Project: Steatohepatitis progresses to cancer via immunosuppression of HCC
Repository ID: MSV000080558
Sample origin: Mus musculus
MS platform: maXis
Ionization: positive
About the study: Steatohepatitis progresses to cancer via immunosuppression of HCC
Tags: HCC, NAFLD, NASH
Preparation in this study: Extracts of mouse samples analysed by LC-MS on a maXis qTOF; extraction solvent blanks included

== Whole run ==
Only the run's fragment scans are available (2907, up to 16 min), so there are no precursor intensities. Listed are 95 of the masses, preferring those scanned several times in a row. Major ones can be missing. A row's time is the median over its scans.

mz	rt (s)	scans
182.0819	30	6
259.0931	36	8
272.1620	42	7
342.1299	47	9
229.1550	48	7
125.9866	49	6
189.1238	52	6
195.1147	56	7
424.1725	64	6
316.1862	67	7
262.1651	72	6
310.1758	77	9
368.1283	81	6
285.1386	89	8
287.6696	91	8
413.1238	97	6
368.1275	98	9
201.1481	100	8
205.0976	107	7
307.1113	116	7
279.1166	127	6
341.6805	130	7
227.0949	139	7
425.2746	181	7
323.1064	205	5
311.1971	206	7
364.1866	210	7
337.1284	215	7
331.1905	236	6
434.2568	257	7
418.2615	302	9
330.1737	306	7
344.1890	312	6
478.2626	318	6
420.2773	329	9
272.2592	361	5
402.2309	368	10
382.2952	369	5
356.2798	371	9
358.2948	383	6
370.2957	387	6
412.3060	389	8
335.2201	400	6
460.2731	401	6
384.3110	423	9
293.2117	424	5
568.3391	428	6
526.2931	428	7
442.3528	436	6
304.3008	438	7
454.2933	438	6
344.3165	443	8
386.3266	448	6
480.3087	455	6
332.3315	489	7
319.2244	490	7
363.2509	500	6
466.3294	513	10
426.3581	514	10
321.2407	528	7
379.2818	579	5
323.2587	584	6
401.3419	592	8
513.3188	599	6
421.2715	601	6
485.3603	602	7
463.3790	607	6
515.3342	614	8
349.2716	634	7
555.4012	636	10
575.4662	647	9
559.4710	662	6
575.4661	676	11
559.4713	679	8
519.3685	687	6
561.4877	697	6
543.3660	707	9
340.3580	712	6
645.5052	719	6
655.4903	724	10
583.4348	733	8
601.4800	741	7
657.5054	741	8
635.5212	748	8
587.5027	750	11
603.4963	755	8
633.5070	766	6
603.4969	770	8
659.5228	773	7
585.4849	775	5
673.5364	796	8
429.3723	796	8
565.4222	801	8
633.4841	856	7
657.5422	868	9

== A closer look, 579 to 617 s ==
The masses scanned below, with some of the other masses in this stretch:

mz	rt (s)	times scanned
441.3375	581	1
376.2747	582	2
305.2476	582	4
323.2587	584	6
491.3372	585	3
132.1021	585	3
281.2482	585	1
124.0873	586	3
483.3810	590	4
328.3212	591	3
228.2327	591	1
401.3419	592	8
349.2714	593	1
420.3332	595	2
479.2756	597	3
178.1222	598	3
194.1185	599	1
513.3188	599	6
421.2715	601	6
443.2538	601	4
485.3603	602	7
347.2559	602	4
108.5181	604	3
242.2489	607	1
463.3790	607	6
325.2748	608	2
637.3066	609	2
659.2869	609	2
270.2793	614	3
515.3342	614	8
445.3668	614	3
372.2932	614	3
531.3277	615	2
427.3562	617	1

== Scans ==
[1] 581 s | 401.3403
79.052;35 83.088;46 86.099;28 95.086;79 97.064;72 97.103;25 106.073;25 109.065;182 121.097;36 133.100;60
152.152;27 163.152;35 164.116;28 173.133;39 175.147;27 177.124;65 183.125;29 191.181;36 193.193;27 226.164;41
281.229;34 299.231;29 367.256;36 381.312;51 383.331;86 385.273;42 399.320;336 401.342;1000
Ion formula probably C27H45O2+.

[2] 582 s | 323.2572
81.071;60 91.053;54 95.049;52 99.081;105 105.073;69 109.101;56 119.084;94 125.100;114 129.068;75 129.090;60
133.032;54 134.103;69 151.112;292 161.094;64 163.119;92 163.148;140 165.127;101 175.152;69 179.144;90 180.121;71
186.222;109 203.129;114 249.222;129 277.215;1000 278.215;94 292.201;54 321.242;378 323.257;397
Likely formula C20H34O3 ([M+H]+, ion C20H35O3+). (p = 0.77).
Assigned peaks:
323.257 = C20H35O3+ (precursor)
277.215 = C18H29O2+ (loss of C2H6O)
249.222 = C17H29O+ (loss of C3H6O2)
179.144 = C12H19O+
165.127 = C11H17O+
163.148 = C12H19+
151.112 = C10H15O+
129.090 = C7H13O2+
119.084 = C9H11+
109.101 = C8H13+
99.081 = C6H11O+
95.049 = C6H7O+
91.053 = C7H7+
81.071 = C6H9+

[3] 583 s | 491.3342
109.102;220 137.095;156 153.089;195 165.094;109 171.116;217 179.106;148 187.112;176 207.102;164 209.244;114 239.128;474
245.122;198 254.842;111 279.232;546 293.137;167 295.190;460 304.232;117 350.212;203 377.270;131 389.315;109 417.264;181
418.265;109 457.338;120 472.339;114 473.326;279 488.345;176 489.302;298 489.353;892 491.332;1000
Ion formula probably C28H44N4NaO2+. This spectrum alone may not be enough to confirm it. (p = 0.54).
Assigned peaks:
491.332 = C28H44N4NaO2+ (precursor)
473.326 = C28H42N4NaO+ (loss of H2O)
417.264 = C24H34N4NaO+ (loss of C4H10O)
293.137 = C15H18N4NaO+
279.232 = C18H31O2+
187.112 = C13H15O+
171.116 = C13H15+
153.089 = C7H14NaO2+
109.102 = C8H13+

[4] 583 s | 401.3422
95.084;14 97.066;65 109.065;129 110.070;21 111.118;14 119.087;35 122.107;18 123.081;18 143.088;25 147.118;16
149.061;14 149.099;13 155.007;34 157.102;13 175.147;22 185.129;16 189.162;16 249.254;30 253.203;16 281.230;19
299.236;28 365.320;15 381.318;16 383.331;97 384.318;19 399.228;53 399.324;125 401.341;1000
Ion formula C27H45O2+; adduct and structure open. (p = 0.97). Class: Steroids and steroid derivatives.
Assigned peaks:
401.341 = C27H45O2+ (precursor)
383.331 = C27H43O+ (loss of H2O)
365.320 = C27H41+ (loss of 2 H2O)
299.236 = C21H31O+
189.162 = C14H21+
175.147 = C13H19+
157.102 = C12H13+
149.061 = C9H9O2+
147.118 = C11H15+
123.081 = C8H11O+
119.087 = C9H11+
111.118 = C8H15+
109.065 = C7H9O+
97.066 = C6H9O+

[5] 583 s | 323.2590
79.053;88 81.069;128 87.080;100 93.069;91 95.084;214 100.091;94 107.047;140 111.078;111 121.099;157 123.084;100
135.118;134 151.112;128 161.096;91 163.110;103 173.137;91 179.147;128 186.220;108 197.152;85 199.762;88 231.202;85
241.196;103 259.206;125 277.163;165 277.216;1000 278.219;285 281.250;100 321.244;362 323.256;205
Ion formula probably C20H35O3+. (p = 0.84).
Assigned peaks:
323.256 = C20H35O3+ (precursor)
277.216 = C18H29O2+ (loss of C2H6O)
259.206 = C18H27O+
241.196 = C18H25+
197.152 = C12H21O2+
163.110 = C11H15O+
161.096 = C11H13O+
151.112 = C10H15O+
135.118 = C10H15+
107.047 = C7H7O+
95.084 = C7H11+
93.069 = C7H9+
87.080 = C5H11O+
81.069 = C6H9+
79.053 = C6H7+

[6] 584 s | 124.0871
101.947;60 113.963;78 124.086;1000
Ion formula probably C6H10N3+. A better scan would help confirm this.

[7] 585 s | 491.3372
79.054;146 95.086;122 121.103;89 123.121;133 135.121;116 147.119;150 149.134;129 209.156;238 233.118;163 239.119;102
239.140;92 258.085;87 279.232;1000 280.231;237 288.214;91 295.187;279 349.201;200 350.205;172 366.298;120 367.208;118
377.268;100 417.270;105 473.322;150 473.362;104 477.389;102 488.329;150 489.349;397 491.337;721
By mass alone: 121.103 C9H13+, 95.086 C7H11+.

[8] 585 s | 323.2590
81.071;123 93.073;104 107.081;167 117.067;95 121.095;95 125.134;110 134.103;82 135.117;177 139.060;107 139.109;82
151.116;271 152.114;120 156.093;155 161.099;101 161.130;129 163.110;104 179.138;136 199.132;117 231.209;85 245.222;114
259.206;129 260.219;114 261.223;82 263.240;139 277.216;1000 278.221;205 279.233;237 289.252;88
Ion formula C20H35O3+; adduct and structure open. (p = 0.91).
Assigned peaks:
279.233 = C18H31O2+ (loss of C2H4O)
277.216 = C18H29O2+ (loss of C2H6O)
261.223 = C18H29O+ (loss of C2H6O2)
259.206 = C18H27O+
231.209 = C17H27+ (loss of C3H8O3)
199.132 = C11H19O3+
163.110 = C11H15O+
135.117 = C10H15+
125.134 = C9H17+
81.071 = C6H9+

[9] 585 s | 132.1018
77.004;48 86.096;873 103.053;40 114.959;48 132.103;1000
Likely formula C6H13NO2 ([M+H]+, ion C6H14NO2+). (p = 0.93). Class: Carboxylic acids and derivatives.
Assigned peaks:
132.103 = C6H14NO2+ (precursor)
86.096 = C5H12N+ (loss of CH2O2)

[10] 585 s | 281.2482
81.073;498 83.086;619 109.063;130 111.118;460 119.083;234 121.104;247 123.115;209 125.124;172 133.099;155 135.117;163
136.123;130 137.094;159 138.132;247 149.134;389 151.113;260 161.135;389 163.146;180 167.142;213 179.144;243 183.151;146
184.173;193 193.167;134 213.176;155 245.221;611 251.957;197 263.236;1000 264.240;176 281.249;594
Ion formula C18H33O2+; adduct and structure open.

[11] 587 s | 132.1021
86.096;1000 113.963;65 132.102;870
Likely formula C6H13NO2 ([M+H]+, ion C6H14NO2+). (p = 0.98).
Assigned peaks:
132.102 = C6H14NO2+ (precursor)
86.096 = C5H12N+ (loss of CH2O2)
Ranked candidates for C6H13NO2 [M+H]+:
12% Leucine, CC(C)CC(N)C(=O)O
4% Isoleucine, CCC(C)C(N)C(=O)O
84% something else

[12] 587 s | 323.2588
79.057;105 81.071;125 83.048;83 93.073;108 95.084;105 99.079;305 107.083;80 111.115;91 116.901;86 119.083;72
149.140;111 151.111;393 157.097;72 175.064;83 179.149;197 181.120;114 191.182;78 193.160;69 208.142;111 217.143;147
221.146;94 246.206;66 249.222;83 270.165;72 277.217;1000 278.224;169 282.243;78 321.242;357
Ion formula C20H35O3+; adduct and structure open. (p = 0.94).
Assigned peaks:
277.217 = C18H29O2+ (loss of C2H6O)
249.222 = C17H29O+ (loss of C3H6O2)
193.160 = C13H21O+
151.111 = C10H15O+
111.115 = C8H15+
99.079 = C6H11O+
95.084 = C7H11+
83.048 = C5H7O+
81.071 = C6H9+

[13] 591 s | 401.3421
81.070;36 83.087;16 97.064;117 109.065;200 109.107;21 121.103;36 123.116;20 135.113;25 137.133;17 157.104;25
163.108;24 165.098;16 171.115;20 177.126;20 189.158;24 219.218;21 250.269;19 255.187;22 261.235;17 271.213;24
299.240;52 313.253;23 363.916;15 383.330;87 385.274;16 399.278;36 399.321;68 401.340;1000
Ion formula C27H45O2+; adduct and structure open. (p = 0.97).
Assigned peaks:
401.340 = C27H45O2+ (precursor)
383.330 = C27H43O+ (loss of H2O)
313.253 = C22H33O+ (loss of C5H12O)
177.126 = C12H17O+
171.115 = C13H15+
137.133 = C10H17+
123.116 = C9H15+
109.065 = C7H9O+
97.064 = C6H9O+
83.087 = C6H11+
81.070 = C6H9+
Ranked candidates for C27H44O2 [M+H]+:
20% alfacalcidol, C=C1C(=CC=C2CCCC3(C)C2CCC3C(C)CCCC(C)C)CC(O)CC1O
8% CC(C)CC(O)CC(C)C1CCC2C3CCC4=CC(=O)CCC4(C)C3CCC12C
7% CCC(CCC(C)(C)O)C1CCC2C3CCC4=CC(=O)CCC4(C)C3CCC12C
5% CC(C)CCC(O)C(C)C1CCC2C3CCC4=CC(=O)CCC4(C)C3CCC12C
60% something else

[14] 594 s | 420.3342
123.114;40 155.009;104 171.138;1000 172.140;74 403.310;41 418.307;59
Ion formula probably C22H46NO6+. A better scan would help confirm this. (p = 0.81).
Assigned peaks:
171.138 = C10H19O2+

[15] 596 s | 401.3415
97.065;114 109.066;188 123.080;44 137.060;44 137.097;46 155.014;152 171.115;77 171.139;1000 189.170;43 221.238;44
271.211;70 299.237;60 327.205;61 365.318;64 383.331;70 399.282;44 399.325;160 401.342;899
Ion formula C27H45O2+; adduct and structure open. (p = 0.90).
Assigned peaks:
401.342 = C27H45O2+ (precursor)
383.331 = C27H43O+ (loss of H2O)
365.318 = C27H41+ (loss of 2 H2O)
299.237 = C21H31O+
171.139 = C10H19O2+
137.097 = C9H13O+
137.060 = C8H9O2+
123.080 = C8H11O+
109.066 = C7H9O+
97.065 = C6H9O+
Ranked candidates for C27H44O2 [M+H]+:
32% alfacalcidol, C=C1C(=CC=C2CCCC3(C)C2CCC3C(C)CCCC(C)C)CC(O)CC1O
4% CC(C)CC(O)CC(C)C1CCC2C3CCC4=CC(=O)CCC4(C)C3CCC12C
4% Calcidiol, C=C1CCC(O)CC1=CC=C1CCCC2(C)C1CCC2C(C)CCCC(C)(C)O
4% CCC(CCC(C)(C)O)C1CCC2C3CCC4=CC(=O)CCC4(C)C3CCC12C
4% COC(CCCC(C)C)C1CCC2C3CCC4=CC(=O)CCC4(C)C3CCC12C
52% something else

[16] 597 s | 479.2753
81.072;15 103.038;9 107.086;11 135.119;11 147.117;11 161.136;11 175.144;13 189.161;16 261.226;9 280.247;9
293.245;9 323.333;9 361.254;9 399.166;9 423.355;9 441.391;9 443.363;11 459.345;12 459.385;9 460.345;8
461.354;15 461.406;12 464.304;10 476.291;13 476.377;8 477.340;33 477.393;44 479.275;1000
By mass alone: 107.086 C8H11+, 103.038 C4H7O3+.

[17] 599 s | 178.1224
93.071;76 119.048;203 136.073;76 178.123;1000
Ion formula C11H16NO+; adduct and structure open. (p = 0.93).
Assigned peaks:
178.123 = C11H16NO+ (precursor)
119.048 = C8H7O+ (loss of C3H9N)
93.071 = C7H9+ (loss of C4H7NO)

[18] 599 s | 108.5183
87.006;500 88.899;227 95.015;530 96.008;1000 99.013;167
Unassigned.

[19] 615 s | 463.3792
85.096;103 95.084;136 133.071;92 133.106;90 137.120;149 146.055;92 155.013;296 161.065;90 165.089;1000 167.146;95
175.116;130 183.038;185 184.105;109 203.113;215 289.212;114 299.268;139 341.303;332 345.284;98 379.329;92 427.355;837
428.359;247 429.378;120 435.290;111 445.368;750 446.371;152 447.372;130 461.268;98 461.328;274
Ion formula C29H51O4+; adduct and structure open. (p = 0.92).
Assigned peaks:
445.368 = C29H49O3+ (loss of H2O)
427.355 = C29H47O2+ (loss of 2 H2O)
341.303 = C21H41O3+
165.089 = C10H13O2+
95.084 = C7H11+

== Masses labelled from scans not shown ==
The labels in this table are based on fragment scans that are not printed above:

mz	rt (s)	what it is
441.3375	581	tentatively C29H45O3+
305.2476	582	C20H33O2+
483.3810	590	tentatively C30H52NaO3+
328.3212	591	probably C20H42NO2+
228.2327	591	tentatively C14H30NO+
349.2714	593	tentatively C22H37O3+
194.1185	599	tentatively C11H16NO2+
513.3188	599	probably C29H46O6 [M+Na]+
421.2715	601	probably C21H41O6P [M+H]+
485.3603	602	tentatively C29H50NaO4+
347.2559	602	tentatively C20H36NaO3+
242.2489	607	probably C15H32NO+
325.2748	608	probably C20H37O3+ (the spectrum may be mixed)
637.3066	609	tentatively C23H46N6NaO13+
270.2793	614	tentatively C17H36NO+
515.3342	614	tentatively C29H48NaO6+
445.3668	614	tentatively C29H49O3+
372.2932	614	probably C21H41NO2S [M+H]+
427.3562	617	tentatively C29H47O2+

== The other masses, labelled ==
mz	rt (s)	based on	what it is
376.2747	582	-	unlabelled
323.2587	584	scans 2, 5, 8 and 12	probably C20H34O3 [M+H]+
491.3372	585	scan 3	tentatively C28H44N4NaO2+
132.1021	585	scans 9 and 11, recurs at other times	probably C6H13NO2 [M+H]+ (perhaps background, or a peak's tail)
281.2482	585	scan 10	probably C18H33O2+
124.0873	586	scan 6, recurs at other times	tentatively C6H10N3+ (perhaps background, or a peak's tail)
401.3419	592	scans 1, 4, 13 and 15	tentatively C27H45O2+
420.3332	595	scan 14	tentatively C22H46NO6+
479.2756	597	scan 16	unlabelled
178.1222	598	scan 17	C11H16NO+
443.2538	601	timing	probably [M+Na]+ of the molecule that gives 421.2715 (C21H41O6P)
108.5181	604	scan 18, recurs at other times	unlabelled (perhaps background, or a peak's tail)
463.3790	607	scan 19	C29H51O4+
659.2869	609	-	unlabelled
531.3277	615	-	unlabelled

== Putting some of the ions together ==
- At 601 s, 2 masses probably come from one molecule, C21H41O6P: 421.2715 [M+H]+ and 443.2538 [M+Na]+.